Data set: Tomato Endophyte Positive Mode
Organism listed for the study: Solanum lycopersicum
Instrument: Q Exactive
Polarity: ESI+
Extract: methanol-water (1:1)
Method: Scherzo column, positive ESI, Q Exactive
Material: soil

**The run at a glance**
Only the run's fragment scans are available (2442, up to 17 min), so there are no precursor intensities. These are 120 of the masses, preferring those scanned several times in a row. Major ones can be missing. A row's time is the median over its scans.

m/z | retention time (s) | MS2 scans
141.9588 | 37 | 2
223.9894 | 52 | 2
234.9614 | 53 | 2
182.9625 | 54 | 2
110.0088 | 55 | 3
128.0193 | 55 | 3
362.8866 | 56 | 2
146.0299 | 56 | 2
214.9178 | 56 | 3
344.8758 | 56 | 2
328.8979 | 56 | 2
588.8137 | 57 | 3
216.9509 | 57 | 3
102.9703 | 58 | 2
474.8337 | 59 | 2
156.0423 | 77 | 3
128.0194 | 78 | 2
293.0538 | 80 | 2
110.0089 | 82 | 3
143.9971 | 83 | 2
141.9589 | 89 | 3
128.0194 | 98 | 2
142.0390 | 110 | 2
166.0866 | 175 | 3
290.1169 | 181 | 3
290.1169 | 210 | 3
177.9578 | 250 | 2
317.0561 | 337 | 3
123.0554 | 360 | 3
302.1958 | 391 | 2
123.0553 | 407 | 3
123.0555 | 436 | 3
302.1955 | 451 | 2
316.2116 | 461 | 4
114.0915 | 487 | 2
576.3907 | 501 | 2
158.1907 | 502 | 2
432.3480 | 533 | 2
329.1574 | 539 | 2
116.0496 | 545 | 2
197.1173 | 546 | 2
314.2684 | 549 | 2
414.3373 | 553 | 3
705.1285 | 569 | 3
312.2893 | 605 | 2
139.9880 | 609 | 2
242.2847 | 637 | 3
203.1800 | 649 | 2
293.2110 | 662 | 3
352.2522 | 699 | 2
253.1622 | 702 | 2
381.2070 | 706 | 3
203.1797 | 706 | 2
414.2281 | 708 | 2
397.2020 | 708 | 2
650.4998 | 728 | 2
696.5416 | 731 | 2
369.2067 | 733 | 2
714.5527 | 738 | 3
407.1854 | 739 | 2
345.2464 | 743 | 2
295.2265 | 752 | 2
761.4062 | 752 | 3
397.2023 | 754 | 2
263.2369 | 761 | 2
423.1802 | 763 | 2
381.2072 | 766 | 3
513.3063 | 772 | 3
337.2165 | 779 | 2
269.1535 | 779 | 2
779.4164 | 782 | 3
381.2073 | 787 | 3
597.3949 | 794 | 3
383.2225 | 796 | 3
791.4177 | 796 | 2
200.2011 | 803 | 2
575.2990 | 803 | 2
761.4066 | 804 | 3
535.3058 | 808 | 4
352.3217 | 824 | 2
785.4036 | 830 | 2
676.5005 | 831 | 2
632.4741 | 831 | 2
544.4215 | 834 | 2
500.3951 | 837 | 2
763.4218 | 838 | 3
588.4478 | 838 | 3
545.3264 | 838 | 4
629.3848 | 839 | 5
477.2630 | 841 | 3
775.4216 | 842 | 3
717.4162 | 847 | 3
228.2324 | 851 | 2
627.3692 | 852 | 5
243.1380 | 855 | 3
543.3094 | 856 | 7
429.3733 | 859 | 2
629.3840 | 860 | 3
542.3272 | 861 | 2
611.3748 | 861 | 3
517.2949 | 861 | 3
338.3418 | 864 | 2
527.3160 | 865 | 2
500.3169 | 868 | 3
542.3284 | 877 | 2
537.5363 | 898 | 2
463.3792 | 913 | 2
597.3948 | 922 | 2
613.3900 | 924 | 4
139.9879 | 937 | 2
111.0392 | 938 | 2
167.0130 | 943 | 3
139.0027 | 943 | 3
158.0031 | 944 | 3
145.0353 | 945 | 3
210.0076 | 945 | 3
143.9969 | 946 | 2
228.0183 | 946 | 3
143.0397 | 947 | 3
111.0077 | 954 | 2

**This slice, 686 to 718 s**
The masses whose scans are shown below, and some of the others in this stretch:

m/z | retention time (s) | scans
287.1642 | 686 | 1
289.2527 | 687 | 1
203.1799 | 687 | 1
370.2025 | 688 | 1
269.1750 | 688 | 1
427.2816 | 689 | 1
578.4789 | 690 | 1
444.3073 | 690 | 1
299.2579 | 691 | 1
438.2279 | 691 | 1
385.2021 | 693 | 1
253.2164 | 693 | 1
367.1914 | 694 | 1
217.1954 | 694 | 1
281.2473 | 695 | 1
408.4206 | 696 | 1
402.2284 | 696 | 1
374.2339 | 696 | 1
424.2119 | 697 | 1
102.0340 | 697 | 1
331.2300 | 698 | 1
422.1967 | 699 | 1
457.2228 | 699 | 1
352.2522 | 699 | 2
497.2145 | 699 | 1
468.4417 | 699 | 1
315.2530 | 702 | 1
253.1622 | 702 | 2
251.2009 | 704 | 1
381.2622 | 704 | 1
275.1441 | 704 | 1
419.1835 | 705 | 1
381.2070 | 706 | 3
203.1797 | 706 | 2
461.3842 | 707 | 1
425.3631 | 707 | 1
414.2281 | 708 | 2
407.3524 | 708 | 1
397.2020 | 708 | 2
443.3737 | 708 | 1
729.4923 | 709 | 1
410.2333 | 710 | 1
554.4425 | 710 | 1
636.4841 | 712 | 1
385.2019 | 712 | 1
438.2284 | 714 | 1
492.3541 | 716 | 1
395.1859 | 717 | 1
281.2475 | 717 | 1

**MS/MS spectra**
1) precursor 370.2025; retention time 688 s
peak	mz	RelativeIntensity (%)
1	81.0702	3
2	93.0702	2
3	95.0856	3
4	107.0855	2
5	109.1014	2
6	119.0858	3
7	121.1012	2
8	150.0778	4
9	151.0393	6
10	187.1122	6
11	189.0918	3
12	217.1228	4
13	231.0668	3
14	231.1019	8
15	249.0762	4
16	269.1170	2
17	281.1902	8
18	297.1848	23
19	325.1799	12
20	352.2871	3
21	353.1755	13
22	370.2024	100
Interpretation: Neutral losses: NH3 to 353.1755. Ranked ion formulas (unconfirmed): C22H28NO4+ 0.74. If C22H28NO4+: peaks explained: 353.1755 C22H25O4+, 325.1799 C21H25O3+, 297.1848 C20H25O2+, 281.1902 C20H25O+, 269.1170 C17H17O3+, 231.1019 C14H15O3+, 231.0668 C13H11O4+, 217.1228 C14H17O2+, 189.0918 C12H13O2+, 187.1122 C13H15O+, 151.0393 C8H7O3+, 121.1012 C9H13+, 119.0858 C9H11+, 109.1014 C8H13+, 107.0855 C8H11+, 95.0856 C7H11+, 93.0702 C7H9+, 81.0702 C6H9+.

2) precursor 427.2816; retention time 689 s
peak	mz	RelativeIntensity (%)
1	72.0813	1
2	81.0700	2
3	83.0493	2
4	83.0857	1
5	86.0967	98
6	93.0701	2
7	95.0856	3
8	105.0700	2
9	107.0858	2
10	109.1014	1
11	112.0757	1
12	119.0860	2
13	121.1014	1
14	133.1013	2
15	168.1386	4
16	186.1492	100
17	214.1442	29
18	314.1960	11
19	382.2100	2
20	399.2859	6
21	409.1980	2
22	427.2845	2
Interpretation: Likely formula C22H38N2O6 ([M+H]+, ion C22H39N2O6+). Class: Peptidomimetics.
Structure candidates for C22H38N2O6 [M+H]+, most likely first:
- Angolide, CCC(C)C1N=C(O)C(C(C)C)OC(=O)C(C(C)CC)N=C(O)C(C(C)C)OC1=O (0.25)
- CC(C)C1OC(=O)C(C(C)C)N(C)C(=O)C(C(C)C)OC(=O)C(C(C)C)N(C)C1=O (0.16)
- none of these (0.59)
Assigned peaks:
- 86.0967 C5H12N+
- 168.1386 C10H18NO+
- 186.1492 C10H20NO2+
- 214.1442 C11H20NO3+
- 314.1960 C16H28NO5+
- 399.2859 C21H39N2O5+ loss of CO
- 427.2845 precursor

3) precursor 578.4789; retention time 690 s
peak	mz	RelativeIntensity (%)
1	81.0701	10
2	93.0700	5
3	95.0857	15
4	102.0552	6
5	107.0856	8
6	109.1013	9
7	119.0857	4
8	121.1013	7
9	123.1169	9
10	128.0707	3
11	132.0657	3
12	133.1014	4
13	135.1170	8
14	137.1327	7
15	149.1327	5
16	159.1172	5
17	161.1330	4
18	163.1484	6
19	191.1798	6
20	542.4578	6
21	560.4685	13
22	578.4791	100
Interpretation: [M+H]+ of C35H63NO5; a weak lead is CC1(C)CCCC2(C)C1CCC1(C)C2CCC2C3(C)CCC(C(CO)CC(O)C(O)C(O)C(O)CN)C3CCC21C or something close to it.
Structure candidates for C35H63NO5 [M+H]+, most likely first:
- CC1(C)CCCC2(C)C1CCC1(C)C2CCC2C3(C)CCC(C(CO)CC(O)C(O)C(O)C(O)CN)C3CCC21C (0.35)
- 35-Amino-30,31,32,33,34-bacteriohopanepentol, CC(C(O)C(O)C(O)C(O)C(O)CN)C1CCC2(C)C1CCC1(C)C2CCC2C3(C)CCCC(C)(C)C3CCC21C (0.08)
- none of these (0.57)
Assigned peaks:
- 81.0701 C6H9+
- 93.0700 C7H9+
- 95.0857 C7H11+
- 102.0552 C4H8NO2+
- 107.0856 C8H11+
- 109.1013 C8H13+
- 119.0857 C9H11+
- 121.1013 C9H13+
- 123.1169 C9H15+
- 128.0707 C6H10NO2+
- 132.0657 C5H10NO3+
- 133.1014 C10H13+
- 135.1170 C10H15+
- 137.1327 C10H17+
- 149.1327 C11H17+
- 159.1172 C12H15+
- 161.1330 C12H17+
- 163.1484 C12H19+
- 191.1798 C14H23+
- 542.4578 C35H60NO3+ loss of 2 H2O
- 560.4685 C35H62NO4+ loss of H2O
- 578.4791 precursor

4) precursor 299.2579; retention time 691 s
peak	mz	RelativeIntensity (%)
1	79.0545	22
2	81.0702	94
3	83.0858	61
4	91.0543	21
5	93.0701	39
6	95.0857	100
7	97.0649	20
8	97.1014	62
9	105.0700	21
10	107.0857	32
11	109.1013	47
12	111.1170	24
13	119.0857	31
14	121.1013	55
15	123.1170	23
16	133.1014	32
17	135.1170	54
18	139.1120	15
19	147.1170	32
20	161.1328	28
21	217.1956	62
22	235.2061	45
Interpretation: Tentatively the lipid FA 16:1;O ethyl ester (C18H34O3, [M+H]+).
Assigned peaks:
- 79.0545 C6H7+
- 81.0702 C6H9+
- 83.0858 C6H11+
- 91.0543 C7H7+
- 93.0701 C7H9+
- 95.0857 C7H11+
- 97.0649 C6H9O+
- 97.1014 C7H13+
- 105.0700 C8H9+
- 107.0857 C8H11+
- 109.1013 C8H13+
- 111.1170 C8H15+
- 119.0857 C9H11+
- 121.1013 C9H13+
- 123.1170 C9H15+
- 133.1014 C10H13+
- 135.1170 C10H15+
- 139.1120 C9H15O+
- 147.1170 C11H15+
- 161.1328 C12H17+
- 217.1956 C16H25+
- 235.2061 C16H27O+

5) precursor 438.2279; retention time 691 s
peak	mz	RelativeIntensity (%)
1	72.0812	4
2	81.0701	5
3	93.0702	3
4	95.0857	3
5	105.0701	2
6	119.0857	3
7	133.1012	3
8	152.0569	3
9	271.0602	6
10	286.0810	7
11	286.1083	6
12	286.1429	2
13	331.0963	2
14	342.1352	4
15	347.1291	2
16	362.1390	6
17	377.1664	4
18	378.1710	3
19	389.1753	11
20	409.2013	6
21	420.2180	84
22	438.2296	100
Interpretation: Ion formula probably C26H32NO5+.
Assigned peaks:
- 72.0812 C4H10N+
- 81.0701 C6H9+
- 271.0602 C15H11O5+
- 286.1083 C16H16NO4+
- 342.1352 C19H20NO5+ loss of C7H12
- 389.1753 C25H25O4+
- 409.2013 C25H29O5+ loss of CH3N
- 420.2180 C26H30NO4+ loss of H2O
- 438.2296 precursor

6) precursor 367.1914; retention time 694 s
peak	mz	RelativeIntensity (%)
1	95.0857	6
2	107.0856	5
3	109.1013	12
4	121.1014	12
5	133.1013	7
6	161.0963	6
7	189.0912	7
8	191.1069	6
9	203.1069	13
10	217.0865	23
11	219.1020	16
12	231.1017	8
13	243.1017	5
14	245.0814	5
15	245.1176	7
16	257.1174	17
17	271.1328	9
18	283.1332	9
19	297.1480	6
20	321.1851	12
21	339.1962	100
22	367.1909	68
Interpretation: Ion formula probably C23H27O4+. This ion alone may not settle the call.
Assigned peaks:
- 95.0857 C7H11+
- 107.0856 C8H11+
- 109.1013 C8H13+
- 121.1014 C9H13+
- 133.1013 C10H13+
- 161.0963 C11H13O+
- 189.0912 C12H13O2+
- 191.1069 C12H15O2+
- 203.1069 C13H15O2+
- 217.0865 C13H13O3+
- 219.1020 C13H15O3+
- 231.1017 C14H15O3+
- 243.1017 C15H15O3+
- 245.0814 C14H13O4+
- 245.1176 C15H17O3+
- 257.1174 C16H17O3+
- 271.1328 C17H19O3+ loss of C6H8O
- 283.1332 C18H19O3+ loss of C5H8O
- 297.1480 C19H21O3+ loss of C4H6O
- 321.1851 C22H25O2+ loss of CH2O2
- 339.1962 C22H27O3+ loss of CO
- 367.1909 precursor

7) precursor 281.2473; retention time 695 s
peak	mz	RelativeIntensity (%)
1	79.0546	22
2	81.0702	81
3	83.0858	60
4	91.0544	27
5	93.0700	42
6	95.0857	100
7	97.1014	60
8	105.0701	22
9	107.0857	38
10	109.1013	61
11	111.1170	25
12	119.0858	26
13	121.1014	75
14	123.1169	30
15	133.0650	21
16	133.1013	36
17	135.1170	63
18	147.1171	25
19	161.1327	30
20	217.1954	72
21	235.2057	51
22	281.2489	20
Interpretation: Elutes with scan 4, and the two masses fit one molecule, C18H34O3, as [M+H]+ there and [M+H-H2O]+ here. Going by this scan only: Tentatively the lipid FA 16:2 ethyl ester (C18H32O2, [M+H]+).
Assigned peaks:
- 79.0546 C6H7+
- 81.0702 C6H9+
- 83.0858 C6H11+
- 91.0544 C7H7+
- 93.0700 C7H9+
- 95.0857 C7H11+
- 97.1014 C7H13+
- 105.0701 C8H9+
- 107.0857 C8H11+
- 109.1013 C8H13+
- 111.1170 C8H15+
- 119.0858 C9H11+
- 121.1014 C9H13+
- 123.1169 C9H15+
- 133.1013 C10H13+
- 135.1170 C10H15+
- 147.1171 C11H15+
- 217.1954 C16H25+
- 235.2057 C16H27O+ loss of C2H6O
- 281.2489 precursor

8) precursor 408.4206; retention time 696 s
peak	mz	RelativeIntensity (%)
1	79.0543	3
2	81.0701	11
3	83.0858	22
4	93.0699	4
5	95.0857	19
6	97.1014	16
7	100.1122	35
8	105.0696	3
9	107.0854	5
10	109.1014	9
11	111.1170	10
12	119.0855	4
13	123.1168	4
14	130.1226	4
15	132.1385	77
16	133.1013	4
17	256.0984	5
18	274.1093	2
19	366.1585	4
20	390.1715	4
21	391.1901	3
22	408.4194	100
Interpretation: Ranked ion formulas (unconfirmed): C27H54NO+ 0.76. Top candidate: [M+H]+ of C27H53NO. If C27H54NO+: fragment formulas: 133.1013 C10H13+, 132.1385 C7H18NO+, 130.1226 C7H16NO+, 123.1168 C9H15+, 119.0855 C9H11+, 111.1170 C8H15+, 109.1014 C8H13+, 107.0854 C8H11+, 105.0696 C8H9+, 100.1122 C6H14N+, 97.1014 C7H13+, 95.0857 C7H11+, 93.0699 C7H9+, 83.0858 C6H11+, 81.0701 C6H9+.

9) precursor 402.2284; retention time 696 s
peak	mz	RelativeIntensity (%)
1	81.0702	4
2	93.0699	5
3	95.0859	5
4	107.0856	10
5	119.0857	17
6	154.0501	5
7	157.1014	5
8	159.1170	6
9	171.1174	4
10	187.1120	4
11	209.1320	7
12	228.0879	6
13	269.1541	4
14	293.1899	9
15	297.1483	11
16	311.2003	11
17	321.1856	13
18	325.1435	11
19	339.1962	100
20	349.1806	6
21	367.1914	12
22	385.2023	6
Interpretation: Ion formula probably C23H32NO5+.
Structure candidates for C23H28O5 [M+NH4]+, most likely first:
- CC12CCC(=O)C=C1CC1C(=O)OC23CCC2(C)C(CCC24CCC(=O)O4)C13 (0.14)
- CC1=CC(=O)C2(C(C)C)C(=O)C3=C(C(O)C4OC(=O)C35CCCC(C)(C)C45)C12 (0.10)
- CC12CCC(=O)CC13CC(C(=O)O3)C1C2=CCC2(C)C1CCC21CCC(=O)O1 (0.07)
- none of these (0.69)
Assigned peaks:
- 93.0699 C7H9+
- 95.0859 C7H11+
- 107.0856 C8H11+
- 119.0857 C9H11+
- 154.0501 C7H8NO3+
- 157.1014 C12H13+
- 159.1170 C12H15+
- 171.1174 C13H15+
- 187.1120 C13H15O+
- 209.1320 C16H17+
- 228.0879 C10H14NO5+
- 269.1541 C18H21O2+
- 293.1899 C21H25O+
- 297.1483 C19H21O3+
- 311.2003 C21H27O2+ loss of C2H5NO3
- 321.1856 C22H25O2+
- 325.1435 C20H21O4+
- 339.1962 C22H27O3+ loss of CH5NO2
- 349.1806 C23H25O3+ loss of 2 H2O + NH3
- 367.1914 C23H27O4+ loss of H2O + NH3
- 385.2023 C23H29O5+ loss of NH3

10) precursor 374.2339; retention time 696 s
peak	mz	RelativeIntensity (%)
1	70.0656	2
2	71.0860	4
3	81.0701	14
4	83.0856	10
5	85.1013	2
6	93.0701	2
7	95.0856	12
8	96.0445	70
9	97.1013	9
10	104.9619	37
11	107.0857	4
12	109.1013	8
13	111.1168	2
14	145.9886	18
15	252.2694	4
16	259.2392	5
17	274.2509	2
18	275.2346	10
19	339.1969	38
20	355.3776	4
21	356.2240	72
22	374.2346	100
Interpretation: Ion formula probably C17H37NNaO4S+.
Assigned peaks:
- 71.0860 C5H11+
- 81.0701 C6H9+
- 83.0856 C6H11+
- 95.0856 C7H11+
- 96.0445 C5H6NO+
- 97.1013 C7H13+
- 104.9619 H2NaO3S+
- 107.0857 C8H11+
- 109.1013 C8H13+
- 145.9886 C2H5NNaO3S+
- 356.2240 C17H35NNaO3S+ loss of H2O
- 374.2346 precursor

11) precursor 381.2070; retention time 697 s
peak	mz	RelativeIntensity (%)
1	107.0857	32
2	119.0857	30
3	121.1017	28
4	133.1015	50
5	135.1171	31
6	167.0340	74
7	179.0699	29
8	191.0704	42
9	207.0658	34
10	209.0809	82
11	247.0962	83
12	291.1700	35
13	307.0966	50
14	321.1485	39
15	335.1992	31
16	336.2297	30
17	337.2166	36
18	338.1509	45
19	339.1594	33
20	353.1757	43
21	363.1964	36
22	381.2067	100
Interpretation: Neutral losses: H2O to 363.1964, C2H4 to 353.1757, C3H6 to 339.1594, CO2 to 337.2166. Fragments with one fitting formula: 135.1171 C10H15+, 133.1015 C10H13+, 121.1017 C9H13+, 119.0857 C9H11+, 107.0857 C8H11+.

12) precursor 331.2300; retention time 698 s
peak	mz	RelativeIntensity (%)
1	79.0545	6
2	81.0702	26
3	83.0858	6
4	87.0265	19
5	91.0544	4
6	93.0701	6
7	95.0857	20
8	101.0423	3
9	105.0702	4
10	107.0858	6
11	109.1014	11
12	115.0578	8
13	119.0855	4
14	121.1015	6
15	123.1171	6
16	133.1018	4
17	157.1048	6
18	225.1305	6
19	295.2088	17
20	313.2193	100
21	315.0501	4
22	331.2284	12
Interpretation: Likely formula C18H34O3S ([M+H]+, ion C18H35O3S+).
Structure candidates for C18H34O3S [M+H]+, most likely first:
- O=C(O)CCCCCCCC1CCC(CCCCCCO)S1 (in silico) (0.07)
- 8-[3-[(2R)-2-hydroxyoctyl]thiiran-2-yl]octanoic acid, CCCCCCC(O)CC1SC1CCCCCCCC(=O)O (0.04)
- none of these (0.89)
Assigned peaks:
- 79.0545 C6H7+
- 81.0702 C6H9+
- 83.0858 C6H11+
- 87.0265 C4H7S+
- 91.0544 C7H7+
- 93.0701 C7H9+
- 95.0857 C7H11+
- 107.0858 C8H11+
- 109.1014 C8H13+
- 115.0578 C6H11S+
- 121.1015 C9H13+
- 123.1171 C9H15+
- 133.1018 C10H13+
- 157.1048 C9H17S+
- 295.2088 C18H31OS+ loss of 2 H2O
- 313.2193 C18H33O2S+ loss of H2O
- 331.2284 precursor

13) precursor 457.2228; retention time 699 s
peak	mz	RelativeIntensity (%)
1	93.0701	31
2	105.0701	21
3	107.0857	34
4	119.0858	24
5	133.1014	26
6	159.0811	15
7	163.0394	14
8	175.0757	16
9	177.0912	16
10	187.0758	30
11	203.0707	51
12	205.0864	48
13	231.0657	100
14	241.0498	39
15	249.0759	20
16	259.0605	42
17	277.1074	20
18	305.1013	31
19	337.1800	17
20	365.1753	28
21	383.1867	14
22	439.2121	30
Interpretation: Ion formula probably C26H33O7+.
Assigned peaks:
- 93.0701 C7H9+
- 105.0701 C8H9+
- 107.0857 C8H11+
- 119.0858 C9H11+
- 133.1014 C10H13+
- 159.0811 C11H11O+
- 163.0394 C9H7O3+
- 175.0757 C11H11O2+
- 177.0912 C11H13O2+
- 187.0758 C12H11O2+
- 203.0707 C12H11O3+
- 205.0864 C12H13O3+
- 231.0657 C13H11O4+
- 241.0498 C14H9O4+
- 249.0759 C13H13O5+
- 259.0605 C14H11O5+
- 277.1074 C15H17O5+
- 305.1013 C16H17O6+
- 337.1800 C22H25O3+
- 365.1753 C23H25O4+ loss of C3H8O3
- 383.1867 C23H27O5+ loss of C3H6O2
- 439.2121 C26H31O6+ loss of H2O

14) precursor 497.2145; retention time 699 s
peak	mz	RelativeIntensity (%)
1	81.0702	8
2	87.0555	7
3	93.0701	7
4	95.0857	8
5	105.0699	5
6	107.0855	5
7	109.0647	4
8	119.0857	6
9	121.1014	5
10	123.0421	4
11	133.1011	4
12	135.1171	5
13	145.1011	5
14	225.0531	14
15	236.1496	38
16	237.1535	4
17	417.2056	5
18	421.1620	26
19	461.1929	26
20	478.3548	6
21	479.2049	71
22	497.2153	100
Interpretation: Ion formula probably C26H34NaO8+.
Assigned peaks:
- 81.0702 C6H9+
- 93.0701 C7H9+
- 95.0857 C7H11+
- 105.0699 C8H9+
- 107.0855 C8H11+
- 109.0647 C7H9O+
- 119.0857 C9H11+
- 121.1014 C9H13+
- 123.0421 C5H8NaO2+
- 133.1011 C10H13+
- 135.1171 C10H15+
- 145.1011 C11H13+
- 225.0531 C12H10NaO3+
- 417.2056 C25H30NaO4+ loss of CH4O4
- 421.1620 C23H26NaO6+ loss of C3H8O2
- 479.2049 C26H32NaO7+ loss of H2O
- 497.2153 precursor

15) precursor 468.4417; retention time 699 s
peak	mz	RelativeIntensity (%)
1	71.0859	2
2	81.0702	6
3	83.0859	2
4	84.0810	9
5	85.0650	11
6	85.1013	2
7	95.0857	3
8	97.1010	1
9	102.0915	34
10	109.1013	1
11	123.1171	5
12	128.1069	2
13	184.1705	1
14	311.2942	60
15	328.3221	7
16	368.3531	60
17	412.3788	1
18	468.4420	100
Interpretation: Likely CCCCCCCCCCCCCCCCCC(=O)OCCN1C(C)(C)CC(O)CC1(C)C or a close isomer (C29H57NO3, [M+H]+). Class: Fatty Acyls.
Assigned peaks:
- 71.0859 C5H11+
- 81.0702 C6H9+
- 84.0810 C5H10N+
- 85.0650 C5H9O+
- 95.0857 C7H11+
- 102.0915 C5H12NO+
- 123.1171 C9H15+
- 311.2942 C20H39O2+
- 328.3221 C20H42NO2+
- 368.3531 C23H46NO2+
- 468.4420 precursor

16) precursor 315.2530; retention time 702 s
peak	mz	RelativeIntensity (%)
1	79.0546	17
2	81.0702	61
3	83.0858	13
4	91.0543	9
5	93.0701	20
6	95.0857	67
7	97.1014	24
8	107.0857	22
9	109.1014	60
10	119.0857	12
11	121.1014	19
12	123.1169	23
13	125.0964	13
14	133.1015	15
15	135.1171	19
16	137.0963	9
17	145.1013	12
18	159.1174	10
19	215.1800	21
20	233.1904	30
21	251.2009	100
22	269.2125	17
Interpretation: Likely formula C18H34O4 ([M+H]+, ion C18H35O4+).
Assigned peaks:
- 79.0546 C6H7+
- 81.0702 C6H9+
- 83.0858 C6H11+
- 91.0543 C7H7+
- 93.0701 C7H9+
- 95.0857 C7H11+
- 97.1014 C7H13+
- 107.0857 C8H11+
- 109.1014 C8H13+
- 119.0857 C9H11+
- 121.1014 C9H13+
- 123.1169 C9H15+
- 125.0964 C8H13O+
- 133.1015 C10H13+
- 135.1171 C10H15+
- 137.0963 C9H13O+
- 145.1013 C11H13+
- 159.1174 C12H15+
- 215.1800 C16H23+
- 233.1904 C16H25O+
- 251.2009 C16H27O2+
- 269.2125 C16H29O3+ loss of C2H6O

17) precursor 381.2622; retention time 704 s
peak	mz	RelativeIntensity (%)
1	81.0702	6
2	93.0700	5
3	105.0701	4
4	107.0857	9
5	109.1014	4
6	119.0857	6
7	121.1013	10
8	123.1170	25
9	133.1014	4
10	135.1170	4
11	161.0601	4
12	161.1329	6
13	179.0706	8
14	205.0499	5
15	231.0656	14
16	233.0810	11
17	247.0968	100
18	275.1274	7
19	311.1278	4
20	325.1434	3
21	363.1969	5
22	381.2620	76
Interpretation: Ion formula probably C20H38NaO5+. This ion alone may not settle the call.

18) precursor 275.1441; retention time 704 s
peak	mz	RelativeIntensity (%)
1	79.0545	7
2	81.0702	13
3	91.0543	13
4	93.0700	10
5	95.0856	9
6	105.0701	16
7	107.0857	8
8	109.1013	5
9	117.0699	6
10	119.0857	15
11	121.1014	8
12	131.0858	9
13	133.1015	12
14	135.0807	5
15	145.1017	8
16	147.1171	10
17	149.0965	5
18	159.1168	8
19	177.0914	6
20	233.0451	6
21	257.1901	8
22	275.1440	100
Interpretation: Fragments with one fitting formula: 131.0858 C10H11+, 121.1014 C9H13+, 117.0699 C9H9+, 109.1013 C8H13+, 107.0857 C8H11+, 105.0701 C8H9+, 95.0856 C7H11+, 93.0700 C7H9+, 91.0543 C7H7+, 81.0702 C6H9+, 79.0545 C6H7+. Possible markers: 91.0543 (benzyl or tropylium). Ranked ion formulas (unconfirmed): C20H19O+ 0.26.

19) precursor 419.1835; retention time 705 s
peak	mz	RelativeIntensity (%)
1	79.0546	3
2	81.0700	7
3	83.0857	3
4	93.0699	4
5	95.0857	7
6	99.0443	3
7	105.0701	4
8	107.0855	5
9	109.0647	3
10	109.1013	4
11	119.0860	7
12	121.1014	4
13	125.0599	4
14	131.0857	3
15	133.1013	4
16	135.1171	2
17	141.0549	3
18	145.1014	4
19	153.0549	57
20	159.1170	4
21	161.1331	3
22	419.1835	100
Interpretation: Ion formula probably C24H28NaO5+. This ion alone may not settle the call.
Assigned peaks:
- 79.0546 C6H7+
- 81.0700 C6H9+
- 83.0857 C6H11+
- 93.0699 C7H9+
- 95.0857 C7H11+
- 99.0443 C5H7O2+
- 105.0701 C8H9+
- 107.0855 C8H11+
- 109.0647 C7H9O+
- 109.1013 C8H13+
- 119.0860 C9H11+
- 121.1014 C9H13+
- 125.0599 C7H9O2+
- 131.0857 C10H11+
- 133.1013 C10H13+
- 141.0549 C7H9O3+
- 145.1014 C11H13+
- 153.0549 C8H9O3+
- 159.1170 C12H15+
- 161.1331 C12H17+
- 419.1835 precursor

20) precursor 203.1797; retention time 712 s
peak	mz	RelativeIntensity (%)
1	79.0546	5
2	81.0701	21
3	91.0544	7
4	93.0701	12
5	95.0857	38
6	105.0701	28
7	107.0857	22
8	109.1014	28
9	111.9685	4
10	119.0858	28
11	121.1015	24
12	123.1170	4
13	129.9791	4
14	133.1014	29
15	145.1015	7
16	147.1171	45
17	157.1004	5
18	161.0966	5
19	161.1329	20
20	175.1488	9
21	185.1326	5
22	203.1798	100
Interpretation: The ion is C15H23+.
Assigned peaks:
- 79.0546 C6H7+
- 81.0701 C6H9+
- 91.0544 C7H7+
- 93.0701 C7H9+
- 95.0857 C7H11+
- 105.0701 C8H9+ loss of C7H14
- 107.0857 C8H11+ loss of C7H12
- 109.1014 C8H13+ loss of C7H10
- 119.0858 C9H11+ loss of C6H12
- 121.1015 C9H13+ loss of C6H10
- 123.1170 C9H15+ loss of C6H8
- 133.1014 C10H13+ loss of C5H10
- 145.1015 C11H13+ loss of C4H10
- 147.1171 C11H15+ loss of C4H8
- 161.1329 C12H17+ loss of C3H6
- 175.1488 C13H19+ loss of C2H4
- 203.1798 precursor

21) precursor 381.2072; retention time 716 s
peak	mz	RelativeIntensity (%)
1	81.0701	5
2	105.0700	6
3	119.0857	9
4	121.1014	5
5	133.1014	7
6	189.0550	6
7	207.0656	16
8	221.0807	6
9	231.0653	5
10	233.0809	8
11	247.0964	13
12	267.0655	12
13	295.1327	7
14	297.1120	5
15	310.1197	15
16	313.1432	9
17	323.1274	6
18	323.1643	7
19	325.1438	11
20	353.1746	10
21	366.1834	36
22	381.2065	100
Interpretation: The ion is best explained as C24H29O4+.
Assigned peaks:
- 81.0701 C6H9+
- 105.0700 C8H9+
- 119.0857 C9H11+
- 121.1014 C9H13+
- 133.1014 C10H13+
- 189.0550 C11H9O3+
- 207.0656 C11H11O4+
- 221.0807 C12H13O4+
- 231.0653 C13H11O4+
- 233.0809 C13H13O4+
- 247.0964 C14H15O4+
- 267.0655 C16H11O4+
- 295.1327 C19H19O3+ loss of C5H10O
- 297.1120 C18H17O4+ loss of C6H12
- 310.1197 C19H18O4+•
- 313.1432 C19H21O4+ loss of C5H8
- 323.1274 C20H19O4+ loss of C4H10
- 323.1643 C21H23O3+ loss of C3H6O
- 325.1438 C20H21O4+ loss of C4H8
- 353.1746 C22H25O4+ loss of C2H4
- 366.1834 C23H26O4+•
- 381.2065 precursor

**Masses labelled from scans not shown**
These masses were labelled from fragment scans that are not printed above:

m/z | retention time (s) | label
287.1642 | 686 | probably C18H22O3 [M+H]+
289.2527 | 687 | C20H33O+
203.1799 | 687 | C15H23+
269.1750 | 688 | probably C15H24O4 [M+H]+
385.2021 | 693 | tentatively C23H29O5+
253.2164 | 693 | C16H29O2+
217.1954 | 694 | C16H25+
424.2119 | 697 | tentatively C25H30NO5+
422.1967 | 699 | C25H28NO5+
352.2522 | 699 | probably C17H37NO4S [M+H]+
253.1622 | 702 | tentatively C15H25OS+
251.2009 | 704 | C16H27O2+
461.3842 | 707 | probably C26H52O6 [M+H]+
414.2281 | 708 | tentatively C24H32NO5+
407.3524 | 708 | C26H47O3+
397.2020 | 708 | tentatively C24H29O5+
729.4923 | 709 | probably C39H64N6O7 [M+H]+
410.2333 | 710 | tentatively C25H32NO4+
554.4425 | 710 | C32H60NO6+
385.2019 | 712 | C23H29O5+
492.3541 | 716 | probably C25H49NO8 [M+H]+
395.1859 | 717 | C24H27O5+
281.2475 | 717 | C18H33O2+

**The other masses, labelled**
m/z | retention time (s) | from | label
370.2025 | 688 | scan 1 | not assigned
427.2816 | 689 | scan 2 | probably C22H38N2O6 [M+H]+
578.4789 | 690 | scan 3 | tentatively CC1(C)CCCC2(C)C1CCC1(C)C2CCC2C3(C)CCC(C(CO)CC(O)C(O)C(O)C(O)CN)C3CCC21C or an isomer, C35H63NO5 [M+H]+
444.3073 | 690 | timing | probably [M+NH4]+ of the molecule that gives 427.2816 (C22H38N2O6)
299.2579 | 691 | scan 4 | tentatively FA 16:1;O ethyl ester, C18H34O3 [M+H]+
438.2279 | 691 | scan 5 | tentatively C26H32NO5+
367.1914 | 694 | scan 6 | tentatively C23H27O4+
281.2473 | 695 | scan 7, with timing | tentatively FA 16:2 ethyl ester, C18H32O2 [M+H]+, though it may just be [M+H-H2O]+ of the molecule that gives 299.2579 (tentatively FA 16:1;O ethyl ester)
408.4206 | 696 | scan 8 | not assigned
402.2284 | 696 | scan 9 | tentatively C23H32NO5+
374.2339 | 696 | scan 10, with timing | probably [M+Na]+ of the molecule that gives 352.2522 (C17H37NO4S)
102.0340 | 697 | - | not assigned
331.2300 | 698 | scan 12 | probably C18H34O3S [M+H]+
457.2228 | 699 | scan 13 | tentatively C26H33O7+
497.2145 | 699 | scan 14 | tentatively C26H34NaO8+
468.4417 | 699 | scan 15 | likely CCCCCCCCCCCCCCCCCC(=O)OCCN1C(C)(C)CC(O)CC1(C)C or an isomer, C29H57NO3 [M+H]+, usually a lab contaminant
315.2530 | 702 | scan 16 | probably C18H34O4 [M+H]+
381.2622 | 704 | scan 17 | tentatively C20H38NaO5+
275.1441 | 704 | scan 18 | not assigned
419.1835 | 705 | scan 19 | tentatively C24H28NaO5+
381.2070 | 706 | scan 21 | C24H29O4+
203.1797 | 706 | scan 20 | C15H23+
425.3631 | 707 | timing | probably [M+H-2H2O]+ of the molecule that gives 461.3842 (C26H52O6)
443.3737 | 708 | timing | probably [M+H-H2O]+ of the molecule that gives 461.3842 (C26H52O6)
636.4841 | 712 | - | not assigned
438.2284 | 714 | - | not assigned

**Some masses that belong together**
- At 689 s, 2 masses probably come from one molecule, C22H38N2O6: 427.2816 [M+H]+ and 444.3073 [M+NH4]+.
- At 699 s, 2 masses probably come from one molecule, C17H37NO4S: 352.2522 [M+H]+ and 374.2339 [M+Na]+.
- At 707 s, 3 masses probably come from one molecule, C26H52O6: 461.3842 [M+H]+, 443.3737 [M+H-H2O]+ and 425.3631 [M+H-2H2O]+.